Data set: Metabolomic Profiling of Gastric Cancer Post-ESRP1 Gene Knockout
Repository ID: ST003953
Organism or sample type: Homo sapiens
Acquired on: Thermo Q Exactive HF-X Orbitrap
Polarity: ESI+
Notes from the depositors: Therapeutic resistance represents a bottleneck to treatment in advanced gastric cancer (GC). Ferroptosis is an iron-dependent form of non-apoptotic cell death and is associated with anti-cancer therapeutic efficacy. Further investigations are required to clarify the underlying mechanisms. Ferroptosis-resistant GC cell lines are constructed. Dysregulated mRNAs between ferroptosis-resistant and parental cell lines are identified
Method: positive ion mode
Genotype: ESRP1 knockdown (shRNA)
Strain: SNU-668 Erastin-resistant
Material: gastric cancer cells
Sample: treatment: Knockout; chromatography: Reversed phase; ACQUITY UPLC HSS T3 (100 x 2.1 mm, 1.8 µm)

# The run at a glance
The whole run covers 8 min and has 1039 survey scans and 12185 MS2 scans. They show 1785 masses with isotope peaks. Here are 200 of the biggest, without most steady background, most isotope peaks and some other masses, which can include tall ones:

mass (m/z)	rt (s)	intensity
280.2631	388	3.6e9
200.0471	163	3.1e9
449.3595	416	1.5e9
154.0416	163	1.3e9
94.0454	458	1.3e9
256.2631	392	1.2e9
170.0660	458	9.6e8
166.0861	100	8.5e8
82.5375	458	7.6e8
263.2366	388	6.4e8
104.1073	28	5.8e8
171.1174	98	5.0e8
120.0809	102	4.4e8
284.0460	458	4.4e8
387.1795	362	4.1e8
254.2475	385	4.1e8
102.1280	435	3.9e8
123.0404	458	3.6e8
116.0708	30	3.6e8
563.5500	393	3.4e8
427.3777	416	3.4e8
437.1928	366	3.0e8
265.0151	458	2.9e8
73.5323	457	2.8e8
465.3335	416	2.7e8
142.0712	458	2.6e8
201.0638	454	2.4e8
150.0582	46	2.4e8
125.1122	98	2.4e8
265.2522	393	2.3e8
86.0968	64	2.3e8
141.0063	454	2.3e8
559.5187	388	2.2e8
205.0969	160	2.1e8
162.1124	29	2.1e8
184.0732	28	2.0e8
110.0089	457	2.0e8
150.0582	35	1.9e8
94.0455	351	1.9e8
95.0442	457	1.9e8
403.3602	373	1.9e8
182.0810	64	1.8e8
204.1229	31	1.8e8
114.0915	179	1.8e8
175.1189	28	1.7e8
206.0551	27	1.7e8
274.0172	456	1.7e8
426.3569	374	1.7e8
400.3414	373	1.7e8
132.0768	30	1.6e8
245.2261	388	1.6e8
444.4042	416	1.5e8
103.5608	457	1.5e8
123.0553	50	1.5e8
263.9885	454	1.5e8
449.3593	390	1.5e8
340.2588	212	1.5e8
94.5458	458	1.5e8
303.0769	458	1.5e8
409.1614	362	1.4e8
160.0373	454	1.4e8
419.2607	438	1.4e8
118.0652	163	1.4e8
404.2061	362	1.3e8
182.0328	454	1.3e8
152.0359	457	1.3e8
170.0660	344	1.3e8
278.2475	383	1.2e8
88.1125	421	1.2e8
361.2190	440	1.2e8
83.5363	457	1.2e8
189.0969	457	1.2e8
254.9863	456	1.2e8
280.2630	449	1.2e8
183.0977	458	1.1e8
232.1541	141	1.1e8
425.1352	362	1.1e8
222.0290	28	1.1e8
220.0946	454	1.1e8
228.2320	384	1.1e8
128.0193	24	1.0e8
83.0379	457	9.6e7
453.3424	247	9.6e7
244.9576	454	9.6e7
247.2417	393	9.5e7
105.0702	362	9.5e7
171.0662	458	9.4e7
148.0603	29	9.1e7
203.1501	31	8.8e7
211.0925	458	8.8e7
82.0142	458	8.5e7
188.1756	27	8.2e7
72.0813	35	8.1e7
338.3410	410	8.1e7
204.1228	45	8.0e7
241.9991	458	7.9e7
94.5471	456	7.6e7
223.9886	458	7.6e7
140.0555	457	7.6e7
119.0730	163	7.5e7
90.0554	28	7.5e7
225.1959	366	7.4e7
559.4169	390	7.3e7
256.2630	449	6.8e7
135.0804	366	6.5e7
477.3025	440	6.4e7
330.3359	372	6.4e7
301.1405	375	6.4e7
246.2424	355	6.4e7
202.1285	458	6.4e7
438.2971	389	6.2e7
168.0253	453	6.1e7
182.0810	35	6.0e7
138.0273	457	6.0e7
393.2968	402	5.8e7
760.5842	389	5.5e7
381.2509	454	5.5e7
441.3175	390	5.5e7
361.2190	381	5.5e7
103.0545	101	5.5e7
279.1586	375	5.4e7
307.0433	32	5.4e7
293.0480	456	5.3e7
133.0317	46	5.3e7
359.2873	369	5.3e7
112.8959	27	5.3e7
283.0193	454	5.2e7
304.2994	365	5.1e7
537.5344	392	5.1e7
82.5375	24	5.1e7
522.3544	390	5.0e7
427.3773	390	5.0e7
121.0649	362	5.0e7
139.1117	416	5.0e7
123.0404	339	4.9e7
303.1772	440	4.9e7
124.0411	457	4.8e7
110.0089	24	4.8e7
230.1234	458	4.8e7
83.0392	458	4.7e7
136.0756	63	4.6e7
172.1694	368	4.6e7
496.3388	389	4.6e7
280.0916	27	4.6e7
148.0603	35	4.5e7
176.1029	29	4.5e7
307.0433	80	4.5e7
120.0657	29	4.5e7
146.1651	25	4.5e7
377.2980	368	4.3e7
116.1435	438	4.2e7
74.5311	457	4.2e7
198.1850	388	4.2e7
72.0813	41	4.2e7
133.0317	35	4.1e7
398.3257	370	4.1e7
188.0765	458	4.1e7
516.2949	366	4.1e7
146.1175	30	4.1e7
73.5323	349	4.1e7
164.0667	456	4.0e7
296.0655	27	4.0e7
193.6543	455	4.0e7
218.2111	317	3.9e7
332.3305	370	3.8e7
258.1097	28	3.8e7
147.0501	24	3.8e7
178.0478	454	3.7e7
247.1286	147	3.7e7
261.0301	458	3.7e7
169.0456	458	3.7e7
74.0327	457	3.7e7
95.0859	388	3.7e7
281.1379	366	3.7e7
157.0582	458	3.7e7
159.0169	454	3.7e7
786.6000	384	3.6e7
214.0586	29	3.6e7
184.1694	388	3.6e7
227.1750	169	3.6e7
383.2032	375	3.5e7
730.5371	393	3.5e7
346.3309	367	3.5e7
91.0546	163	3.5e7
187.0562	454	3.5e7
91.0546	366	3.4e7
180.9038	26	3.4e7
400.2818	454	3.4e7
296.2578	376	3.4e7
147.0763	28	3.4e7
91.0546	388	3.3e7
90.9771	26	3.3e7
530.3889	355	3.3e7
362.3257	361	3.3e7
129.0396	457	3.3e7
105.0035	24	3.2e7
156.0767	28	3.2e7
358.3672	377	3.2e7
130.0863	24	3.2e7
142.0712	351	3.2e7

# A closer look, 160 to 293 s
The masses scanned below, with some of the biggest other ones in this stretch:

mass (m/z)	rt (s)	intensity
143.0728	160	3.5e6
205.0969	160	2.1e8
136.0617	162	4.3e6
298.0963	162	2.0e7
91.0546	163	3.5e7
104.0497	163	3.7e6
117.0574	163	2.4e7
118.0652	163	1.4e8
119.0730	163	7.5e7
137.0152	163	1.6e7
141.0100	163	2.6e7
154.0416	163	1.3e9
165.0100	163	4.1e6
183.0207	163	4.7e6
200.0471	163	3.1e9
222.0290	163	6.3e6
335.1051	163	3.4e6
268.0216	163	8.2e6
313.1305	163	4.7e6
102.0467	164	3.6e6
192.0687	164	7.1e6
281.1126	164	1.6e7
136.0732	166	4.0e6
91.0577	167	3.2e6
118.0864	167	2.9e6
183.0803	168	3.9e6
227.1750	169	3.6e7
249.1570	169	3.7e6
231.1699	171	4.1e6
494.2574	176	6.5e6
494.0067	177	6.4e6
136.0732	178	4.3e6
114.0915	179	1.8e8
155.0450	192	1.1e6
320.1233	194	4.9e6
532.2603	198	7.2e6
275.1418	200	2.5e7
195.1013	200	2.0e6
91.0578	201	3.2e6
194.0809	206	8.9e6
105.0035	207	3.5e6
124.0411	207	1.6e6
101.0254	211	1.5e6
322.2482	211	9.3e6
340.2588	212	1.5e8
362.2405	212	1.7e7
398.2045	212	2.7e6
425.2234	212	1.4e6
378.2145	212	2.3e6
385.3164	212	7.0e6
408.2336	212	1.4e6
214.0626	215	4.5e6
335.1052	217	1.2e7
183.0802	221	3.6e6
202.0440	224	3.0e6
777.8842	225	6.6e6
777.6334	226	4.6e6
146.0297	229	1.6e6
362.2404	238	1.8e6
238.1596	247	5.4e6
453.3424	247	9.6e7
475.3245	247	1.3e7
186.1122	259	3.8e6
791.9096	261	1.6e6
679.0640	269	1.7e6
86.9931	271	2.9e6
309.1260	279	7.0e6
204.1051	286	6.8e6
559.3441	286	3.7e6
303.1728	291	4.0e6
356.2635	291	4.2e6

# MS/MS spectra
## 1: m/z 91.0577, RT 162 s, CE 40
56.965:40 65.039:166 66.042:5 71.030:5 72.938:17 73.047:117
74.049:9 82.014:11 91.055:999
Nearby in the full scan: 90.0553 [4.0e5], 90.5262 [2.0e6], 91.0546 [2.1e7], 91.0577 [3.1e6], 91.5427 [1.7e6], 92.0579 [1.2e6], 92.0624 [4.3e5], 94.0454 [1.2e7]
Likely siloxane background ion. (p = 0.95) The spectrum may be mixed.

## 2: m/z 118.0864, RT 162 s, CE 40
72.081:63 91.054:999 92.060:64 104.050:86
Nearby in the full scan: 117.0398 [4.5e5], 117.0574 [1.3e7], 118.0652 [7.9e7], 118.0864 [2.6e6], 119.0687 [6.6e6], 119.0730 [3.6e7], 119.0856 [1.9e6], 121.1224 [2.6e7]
Tentative composition C5H12NO2+. The spectrum may be mixed.

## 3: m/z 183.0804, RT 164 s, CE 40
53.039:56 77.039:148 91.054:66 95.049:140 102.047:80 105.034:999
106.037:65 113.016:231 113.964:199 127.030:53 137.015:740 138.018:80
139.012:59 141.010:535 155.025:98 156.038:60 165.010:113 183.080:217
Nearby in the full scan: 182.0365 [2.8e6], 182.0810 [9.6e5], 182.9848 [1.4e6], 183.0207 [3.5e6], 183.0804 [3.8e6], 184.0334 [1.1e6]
[M+H]+ of C13H10O; best candidate, uncertain: Benzophenone, O=C(c1ccccc1)c1ccccc1. Much of the strong signal is not assigned to this ion. The spectrum may be mixed.

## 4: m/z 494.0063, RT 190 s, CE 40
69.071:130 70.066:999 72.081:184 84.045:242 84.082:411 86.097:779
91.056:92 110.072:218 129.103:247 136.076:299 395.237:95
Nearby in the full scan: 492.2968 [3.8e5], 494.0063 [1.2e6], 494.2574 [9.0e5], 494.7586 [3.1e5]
Fragments with one fitting formula: 136.076 C8H10NO+, 129.103 C6H13N2O+, 86.097 C5H12N+, 84.045 C4H6NO+, 70.066 C4H8N+. Often a marker: 136.076 (tyrosine immonium), 86.097 (leucine or isoleucine immonium), 84.045 (glutamate or glutamine fragment); isomers are possible. The spectrum may be mixed.

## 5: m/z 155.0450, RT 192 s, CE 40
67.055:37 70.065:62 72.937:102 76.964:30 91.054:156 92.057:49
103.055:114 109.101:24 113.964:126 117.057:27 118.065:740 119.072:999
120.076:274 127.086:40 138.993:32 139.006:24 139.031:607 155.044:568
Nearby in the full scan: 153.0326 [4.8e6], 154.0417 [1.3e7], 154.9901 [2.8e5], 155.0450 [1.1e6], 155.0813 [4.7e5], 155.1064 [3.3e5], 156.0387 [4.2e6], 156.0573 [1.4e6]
Composition C8H9ClN+; not identified further. The selected precursor is its M+1 isotope peak. (p = 0.97) The spectrum may be mixed.

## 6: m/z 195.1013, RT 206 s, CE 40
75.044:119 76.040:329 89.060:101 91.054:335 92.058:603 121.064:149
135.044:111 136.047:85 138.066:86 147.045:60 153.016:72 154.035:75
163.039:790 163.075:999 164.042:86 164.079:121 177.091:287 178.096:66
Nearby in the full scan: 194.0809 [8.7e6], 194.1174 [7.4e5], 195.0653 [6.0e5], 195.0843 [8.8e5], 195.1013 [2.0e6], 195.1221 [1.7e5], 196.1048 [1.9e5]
C11H15O3+; most likely C11H14O3 as [M+H]+. No structure assigned. (p = 0.82).
Chance of each structure for C11H14O3 [M+H]+: 3,3-dimethoxy-1-phenylpropan-1-one, COC(CC(=O)c1ccccc1)OC, p=0.11; 1-[3-(dimethoxymethyl)phenyl]ethanone, COC(OC)c1cccc(C(C)=O)c1, p=0.05; 1-[4-(dimethoxymethyl)phenyl]ethanone, COC(OC)c1ccc(C(C)=O)cc1, p=0.03; none of these, p=0.81

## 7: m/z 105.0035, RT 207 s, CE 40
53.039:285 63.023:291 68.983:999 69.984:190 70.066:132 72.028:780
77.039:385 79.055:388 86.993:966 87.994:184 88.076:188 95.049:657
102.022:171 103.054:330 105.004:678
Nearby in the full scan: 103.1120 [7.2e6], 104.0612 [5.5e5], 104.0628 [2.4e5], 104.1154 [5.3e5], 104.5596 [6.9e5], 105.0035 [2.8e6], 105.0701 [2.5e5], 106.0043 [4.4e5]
Mass differences fit H2O to 86.993, 2 H2O to 68.983.

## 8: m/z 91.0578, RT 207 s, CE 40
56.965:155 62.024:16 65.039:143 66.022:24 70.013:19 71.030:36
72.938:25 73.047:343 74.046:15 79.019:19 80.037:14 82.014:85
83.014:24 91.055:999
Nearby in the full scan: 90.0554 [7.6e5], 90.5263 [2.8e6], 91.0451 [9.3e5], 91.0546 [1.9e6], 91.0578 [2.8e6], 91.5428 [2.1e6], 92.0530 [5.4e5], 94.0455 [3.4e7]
Mass differences fit H2O to 73.047. The spectrum may be mixed.

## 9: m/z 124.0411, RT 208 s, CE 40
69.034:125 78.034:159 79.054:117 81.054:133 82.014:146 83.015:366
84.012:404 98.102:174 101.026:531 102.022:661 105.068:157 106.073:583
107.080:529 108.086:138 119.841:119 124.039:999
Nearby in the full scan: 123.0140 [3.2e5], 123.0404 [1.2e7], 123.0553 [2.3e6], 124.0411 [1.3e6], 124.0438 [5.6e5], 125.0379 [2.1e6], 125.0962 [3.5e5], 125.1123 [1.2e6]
Fragments with one fitting formula: 78.034 C5H4N+, 69.034 C4H5O+.

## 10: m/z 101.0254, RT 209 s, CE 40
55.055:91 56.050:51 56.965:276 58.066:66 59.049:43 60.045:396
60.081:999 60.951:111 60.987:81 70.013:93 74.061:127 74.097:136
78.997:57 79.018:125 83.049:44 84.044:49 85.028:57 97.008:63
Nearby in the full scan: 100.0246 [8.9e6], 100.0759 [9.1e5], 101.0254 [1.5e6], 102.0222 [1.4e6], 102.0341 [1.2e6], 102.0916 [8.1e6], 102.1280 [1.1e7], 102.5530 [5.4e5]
Unassigned.

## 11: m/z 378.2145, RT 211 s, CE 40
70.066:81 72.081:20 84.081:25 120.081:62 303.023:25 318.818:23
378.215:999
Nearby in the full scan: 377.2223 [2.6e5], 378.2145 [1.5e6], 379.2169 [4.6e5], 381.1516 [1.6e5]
Likely O=C1CCCCCNC(=O)CCCCCNC(=O)CCCCCN1 (C18H33N3O3, [M+K]+). This ion alone may not settle the call. (p = 0.70)

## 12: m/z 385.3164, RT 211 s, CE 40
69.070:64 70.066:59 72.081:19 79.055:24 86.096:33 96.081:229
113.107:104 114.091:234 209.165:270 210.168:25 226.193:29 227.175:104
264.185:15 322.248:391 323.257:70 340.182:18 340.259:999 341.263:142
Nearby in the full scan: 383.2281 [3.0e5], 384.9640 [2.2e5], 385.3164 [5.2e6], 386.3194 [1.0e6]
Mass differences fit C2H7N to 340.259. Fragments with one fitting formula: 114.091 C6H12NO+, 113.107 C6H13N2+, 96.081 C6H10N+, 70.066 C4H8N+, 69.070 C5H9+.

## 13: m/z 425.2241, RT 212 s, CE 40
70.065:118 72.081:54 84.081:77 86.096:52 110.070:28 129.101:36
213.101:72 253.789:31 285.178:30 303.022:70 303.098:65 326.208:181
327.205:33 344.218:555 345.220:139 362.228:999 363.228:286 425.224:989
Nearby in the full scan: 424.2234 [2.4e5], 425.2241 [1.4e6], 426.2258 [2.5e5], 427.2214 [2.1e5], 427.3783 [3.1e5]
Fragments with one fitting formula: 86.096 C5H12N+, 84.081 C5H10N+, 72.081 C4H10N+, 70.065 C4H8N+.

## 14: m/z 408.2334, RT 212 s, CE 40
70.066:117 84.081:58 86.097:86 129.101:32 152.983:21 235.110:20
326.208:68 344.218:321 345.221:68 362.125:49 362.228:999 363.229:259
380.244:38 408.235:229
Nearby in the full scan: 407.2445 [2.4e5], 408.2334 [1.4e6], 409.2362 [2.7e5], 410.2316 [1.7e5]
Ranked ion formulas (unconfirmed): C17H34N3O8+ 0.30. Mass differences fit CH2O2 to 362.228, CH2O2 + H2O to 344.218. Fragments with one fitting formula: 86.097 C5H12N+, 84.081 C5H10N+.

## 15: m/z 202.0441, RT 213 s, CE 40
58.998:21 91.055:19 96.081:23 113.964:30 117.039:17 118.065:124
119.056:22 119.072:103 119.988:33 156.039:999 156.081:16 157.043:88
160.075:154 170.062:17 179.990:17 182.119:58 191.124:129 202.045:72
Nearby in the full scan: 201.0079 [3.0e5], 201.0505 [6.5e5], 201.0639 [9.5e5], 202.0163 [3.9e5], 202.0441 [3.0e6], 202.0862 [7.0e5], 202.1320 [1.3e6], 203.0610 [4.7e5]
Composition C9H11ClNO2+; not identified further. The selected precursor is its M+2 isotope peak.

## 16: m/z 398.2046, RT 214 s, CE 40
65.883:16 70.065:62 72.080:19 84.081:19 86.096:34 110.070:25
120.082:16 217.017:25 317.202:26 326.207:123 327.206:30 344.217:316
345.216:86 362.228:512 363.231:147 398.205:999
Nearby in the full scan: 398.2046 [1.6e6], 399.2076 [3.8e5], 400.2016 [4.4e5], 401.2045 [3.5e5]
Mass differences fit HCl to 362.228. Fragments with one fitting formula: 86.096 C5H12N+, 70.065 C4H8N+.

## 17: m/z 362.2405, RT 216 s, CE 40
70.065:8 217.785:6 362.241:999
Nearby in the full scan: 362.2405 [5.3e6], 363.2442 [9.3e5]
Comes out with scan 11, and the two masses fit one molecule, C18H33N3O3, as [M+K]+ there and [M+Na]+ here. Likely O=C1CCCCCNC(=O)CCCCCNC(=O)CCCCCN1 (C18H33N3O3, [M+Na]+). This ion alone may not settle the call. (p = 0.70)

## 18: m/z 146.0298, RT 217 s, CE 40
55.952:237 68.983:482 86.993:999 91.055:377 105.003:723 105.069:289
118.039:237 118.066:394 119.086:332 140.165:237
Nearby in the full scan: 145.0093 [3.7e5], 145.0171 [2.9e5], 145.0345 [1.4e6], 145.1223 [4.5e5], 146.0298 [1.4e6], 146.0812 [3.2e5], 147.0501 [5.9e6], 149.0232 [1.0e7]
Reads as magnesium adduct ion (MgC3H8NO4+). (p = 0.61)

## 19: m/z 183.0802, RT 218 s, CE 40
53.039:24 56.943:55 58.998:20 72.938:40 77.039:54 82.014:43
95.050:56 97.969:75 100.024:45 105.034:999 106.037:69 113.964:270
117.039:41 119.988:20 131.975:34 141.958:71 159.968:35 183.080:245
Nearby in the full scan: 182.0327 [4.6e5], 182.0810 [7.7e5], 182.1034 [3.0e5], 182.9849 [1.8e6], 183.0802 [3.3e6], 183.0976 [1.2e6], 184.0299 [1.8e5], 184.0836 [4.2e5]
Likely Benzophenone, O=C(c1ccccc1)c1ccccc1 (C13H10O, [M+H]+). (p = 0.82). Likely class: Benzene and substituted derivatives.
Chance of each structure for C13H10O [M+H]+: Benzophenone, O=C(c1ccccc1)c1ccccc1, p=0.82; none of these, p=0.18

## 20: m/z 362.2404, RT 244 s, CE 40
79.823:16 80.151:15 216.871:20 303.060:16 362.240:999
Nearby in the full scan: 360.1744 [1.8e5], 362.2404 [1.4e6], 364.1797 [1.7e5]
Composition C18H33N3NaO3+; not identified further. This ion alone may not settle the call.

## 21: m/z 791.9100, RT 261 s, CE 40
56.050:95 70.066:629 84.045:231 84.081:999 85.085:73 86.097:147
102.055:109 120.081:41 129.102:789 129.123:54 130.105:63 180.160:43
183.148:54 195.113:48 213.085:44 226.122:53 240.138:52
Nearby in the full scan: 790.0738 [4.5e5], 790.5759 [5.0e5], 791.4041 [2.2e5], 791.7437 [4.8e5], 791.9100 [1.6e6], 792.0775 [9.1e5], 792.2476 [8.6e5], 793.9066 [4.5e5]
Fragments with one fitting formula: 102.055 C4H8NO2+, 86.097 C5H12N+, 84.081 C5H10N+, 84.045 C4H6NO+, 70.066 C4H8N+. Often a marker: 84.081 (lysine or pipecolate immonium), 84.045 (glutamate or glutamine fragment), 70.066 (proline immonium); isomers are possible. The spectrum may be mixed.

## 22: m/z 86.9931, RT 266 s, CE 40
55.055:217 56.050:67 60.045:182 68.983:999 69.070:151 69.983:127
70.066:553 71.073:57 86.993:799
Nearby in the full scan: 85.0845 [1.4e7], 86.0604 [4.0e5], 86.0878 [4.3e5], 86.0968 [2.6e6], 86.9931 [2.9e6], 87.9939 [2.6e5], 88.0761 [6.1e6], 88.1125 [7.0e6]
Mass differences fit H2O to 68.983.

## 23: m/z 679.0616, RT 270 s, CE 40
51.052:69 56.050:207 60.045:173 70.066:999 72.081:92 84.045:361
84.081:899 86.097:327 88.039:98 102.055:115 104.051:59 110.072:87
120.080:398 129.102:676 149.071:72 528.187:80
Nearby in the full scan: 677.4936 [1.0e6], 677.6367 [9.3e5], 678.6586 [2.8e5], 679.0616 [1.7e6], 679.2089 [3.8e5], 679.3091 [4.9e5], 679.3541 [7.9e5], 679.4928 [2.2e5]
Fragments with one fitting formula: 129.102 C6H13N2O+, 84.081 C5H10N+, 84.045 C4H6NO+, 70.066 C4H8N+, 56.050 C3H6N+. Often a marker: 84.081 (lysine or pipecolate immonium), 84.045 (glutamate or glutamine fragment), 70.066 (proline immonium); isomers are possible. The spectrum may be mixed.

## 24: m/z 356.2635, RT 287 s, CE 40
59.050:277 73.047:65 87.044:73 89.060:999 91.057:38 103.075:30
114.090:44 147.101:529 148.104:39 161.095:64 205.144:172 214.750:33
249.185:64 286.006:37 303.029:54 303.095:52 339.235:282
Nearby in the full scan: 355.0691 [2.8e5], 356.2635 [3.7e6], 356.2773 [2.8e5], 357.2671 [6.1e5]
Fragments with one fitting formula: 147.101 C7H15O3+, 89.060 C4H9O2+, 87.044 C4H7O2+, 59.050 C3H7O+. Often a marker: 89.060 (polyethylene glycol unit); isomers are possible.

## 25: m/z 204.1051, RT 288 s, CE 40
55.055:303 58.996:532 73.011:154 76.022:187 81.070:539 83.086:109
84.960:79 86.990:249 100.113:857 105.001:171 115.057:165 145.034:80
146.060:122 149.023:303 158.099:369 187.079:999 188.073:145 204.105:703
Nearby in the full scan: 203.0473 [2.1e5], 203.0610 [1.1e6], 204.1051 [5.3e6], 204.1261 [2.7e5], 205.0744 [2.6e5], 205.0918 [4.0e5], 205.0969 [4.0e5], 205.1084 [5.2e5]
C9H18NO2S+; most likely C9H17NO2S as [M+H]+. No structure assigned. (p = 0.98).
Chance of each structure for C9H17NO2S [M+H]+: 2-pentyl-1,3-thiazolidine-4-carboxylic acid, CCCCCC1NC(C(=O)O)CS1, p=0.27; 2-pentan-2-yl-1,3-thiazolidine-4-carboxylic acid, CCCC(C)C1NC(C(=O)O)CS1, p=0.12; CC(C)CCC1NC(C(=O)O)CS1 (in silico), p=0.04; CCC(C)CC1NC(C(=O)O)CS1 (in silico), p=0.03; none of these, p=0.54

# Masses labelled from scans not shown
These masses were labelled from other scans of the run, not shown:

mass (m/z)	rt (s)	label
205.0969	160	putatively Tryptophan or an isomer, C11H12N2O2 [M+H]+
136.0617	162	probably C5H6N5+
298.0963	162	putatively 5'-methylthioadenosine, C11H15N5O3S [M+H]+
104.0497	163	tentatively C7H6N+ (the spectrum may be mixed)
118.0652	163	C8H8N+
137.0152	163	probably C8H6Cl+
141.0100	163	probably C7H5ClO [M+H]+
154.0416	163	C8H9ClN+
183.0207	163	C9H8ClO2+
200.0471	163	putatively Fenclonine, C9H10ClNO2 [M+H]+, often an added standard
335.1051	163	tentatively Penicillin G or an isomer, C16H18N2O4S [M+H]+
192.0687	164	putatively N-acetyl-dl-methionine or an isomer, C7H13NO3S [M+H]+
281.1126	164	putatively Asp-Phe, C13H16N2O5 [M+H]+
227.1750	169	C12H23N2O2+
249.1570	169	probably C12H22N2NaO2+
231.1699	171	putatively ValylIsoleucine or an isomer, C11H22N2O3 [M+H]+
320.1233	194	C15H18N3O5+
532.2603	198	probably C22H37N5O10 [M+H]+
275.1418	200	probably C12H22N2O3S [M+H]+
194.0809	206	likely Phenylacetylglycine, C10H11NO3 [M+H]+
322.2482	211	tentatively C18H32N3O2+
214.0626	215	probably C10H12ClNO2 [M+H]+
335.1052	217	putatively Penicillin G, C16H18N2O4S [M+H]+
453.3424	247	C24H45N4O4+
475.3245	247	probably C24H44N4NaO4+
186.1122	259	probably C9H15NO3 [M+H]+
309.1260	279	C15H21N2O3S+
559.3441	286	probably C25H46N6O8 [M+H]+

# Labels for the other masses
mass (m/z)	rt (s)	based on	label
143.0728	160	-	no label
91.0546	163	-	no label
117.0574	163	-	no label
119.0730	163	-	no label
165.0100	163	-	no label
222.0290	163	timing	probably [M+Na]+ of the molecule that gives 200.0471 (putatively Fenclonine), often an added standard
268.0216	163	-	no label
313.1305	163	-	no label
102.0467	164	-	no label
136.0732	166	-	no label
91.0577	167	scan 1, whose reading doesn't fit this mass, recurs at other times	no label (perhaps background, or a peak's tail)
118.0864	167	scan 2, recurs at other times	tentatively C5H12NO2+ (the spectrum may be mixed) (perhaps background, or a peak's tail)
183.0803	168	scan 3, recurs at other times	tentatively Benzophenone, C13H10O [M+H]+ (the spectrum may be mixed), usually a lab contaminant (perhaps background, or a peak's tail)
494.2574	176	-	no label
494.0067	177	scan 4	no label
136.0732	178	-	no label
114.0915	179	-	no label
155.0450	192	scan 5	perhaps an isotope peak of C8H9ClN+
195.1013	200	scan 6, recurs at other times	probably C11H14O3 [M+H]+ (perhaps background, or a peak's tail)
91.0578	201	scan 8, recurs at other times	no label (perhaps background, or a peak's tail)
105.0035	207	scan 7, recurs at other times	no label (perhaps background, or a peak's tail)
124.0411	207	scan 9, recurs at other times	no label (perhaps background, or a peak's tail)
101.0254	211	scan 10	no label
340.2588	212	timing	probably [M+H]+ of the molecule that gives 362.2405 (likely O=C1CCCCCNC(=O)CCCCCNC(=O)CCCCCN1), usually a lab contaminant
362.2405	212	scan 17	likely O=C1CCCCCNC(=O)CCCCCNC(=O)CCCCCN1, C18H33N3O3 [M+Na]+, usually a lab contaminant
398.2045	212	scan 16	no label
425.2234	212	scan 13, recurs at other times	no label (perhaps background, or a peak's tail)
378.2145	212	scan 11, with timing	probably [M+K]+ of the molecule that gives 362.2405 (likely O=C1CCCCCNC(=O)CCCCCNC(=O)CCCCCN1), usually a lab contaminant
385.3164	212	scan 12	no label
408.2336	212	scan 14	no label
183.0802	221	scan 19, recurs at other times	likely Benzophenone, C13H10O [M+H]+, usually a lab contaminant (perhaps background, or a peak's tail)
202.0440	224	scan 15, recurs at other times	perhaps an isotope peak of C9H11ClNO2+ (perhaps background, or a peak's tail)
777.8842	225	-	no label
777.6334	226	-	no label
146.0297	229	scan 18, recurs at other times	probably a magnesium adduct ion (perhaps background, or a peak's tail)
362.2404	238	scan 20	probably C18H33N3NaO3+
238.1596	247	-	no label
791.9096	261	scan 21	no label
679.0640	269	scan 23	no label
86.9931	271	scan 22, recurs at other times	no label (perhaps background, or a peak's tail)
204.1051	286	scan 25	probably C9H17NO2S [M+H]+
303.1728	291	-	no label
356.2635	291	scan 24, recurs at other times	no label (perhaps background, or a peak's tail)

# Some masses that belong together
- At 163 s, 2 masses probably come from one molecule, putatively Fenclonine (C9H10ClNO2), often an added standard: 200.0471 [M+H]+ and 222.0290 [M+Na]+.
- At 212 s, 3 masses probably come from one molecule, likely O=C1CCCCCNC(=O)CCCCCNC(=O)CCCCCN1 (C18H33N3O3), usually a lab contaminant: 362.2405 [M+Na]+, 340.2588 [M+H]+ and 378.2145 [M+K]+.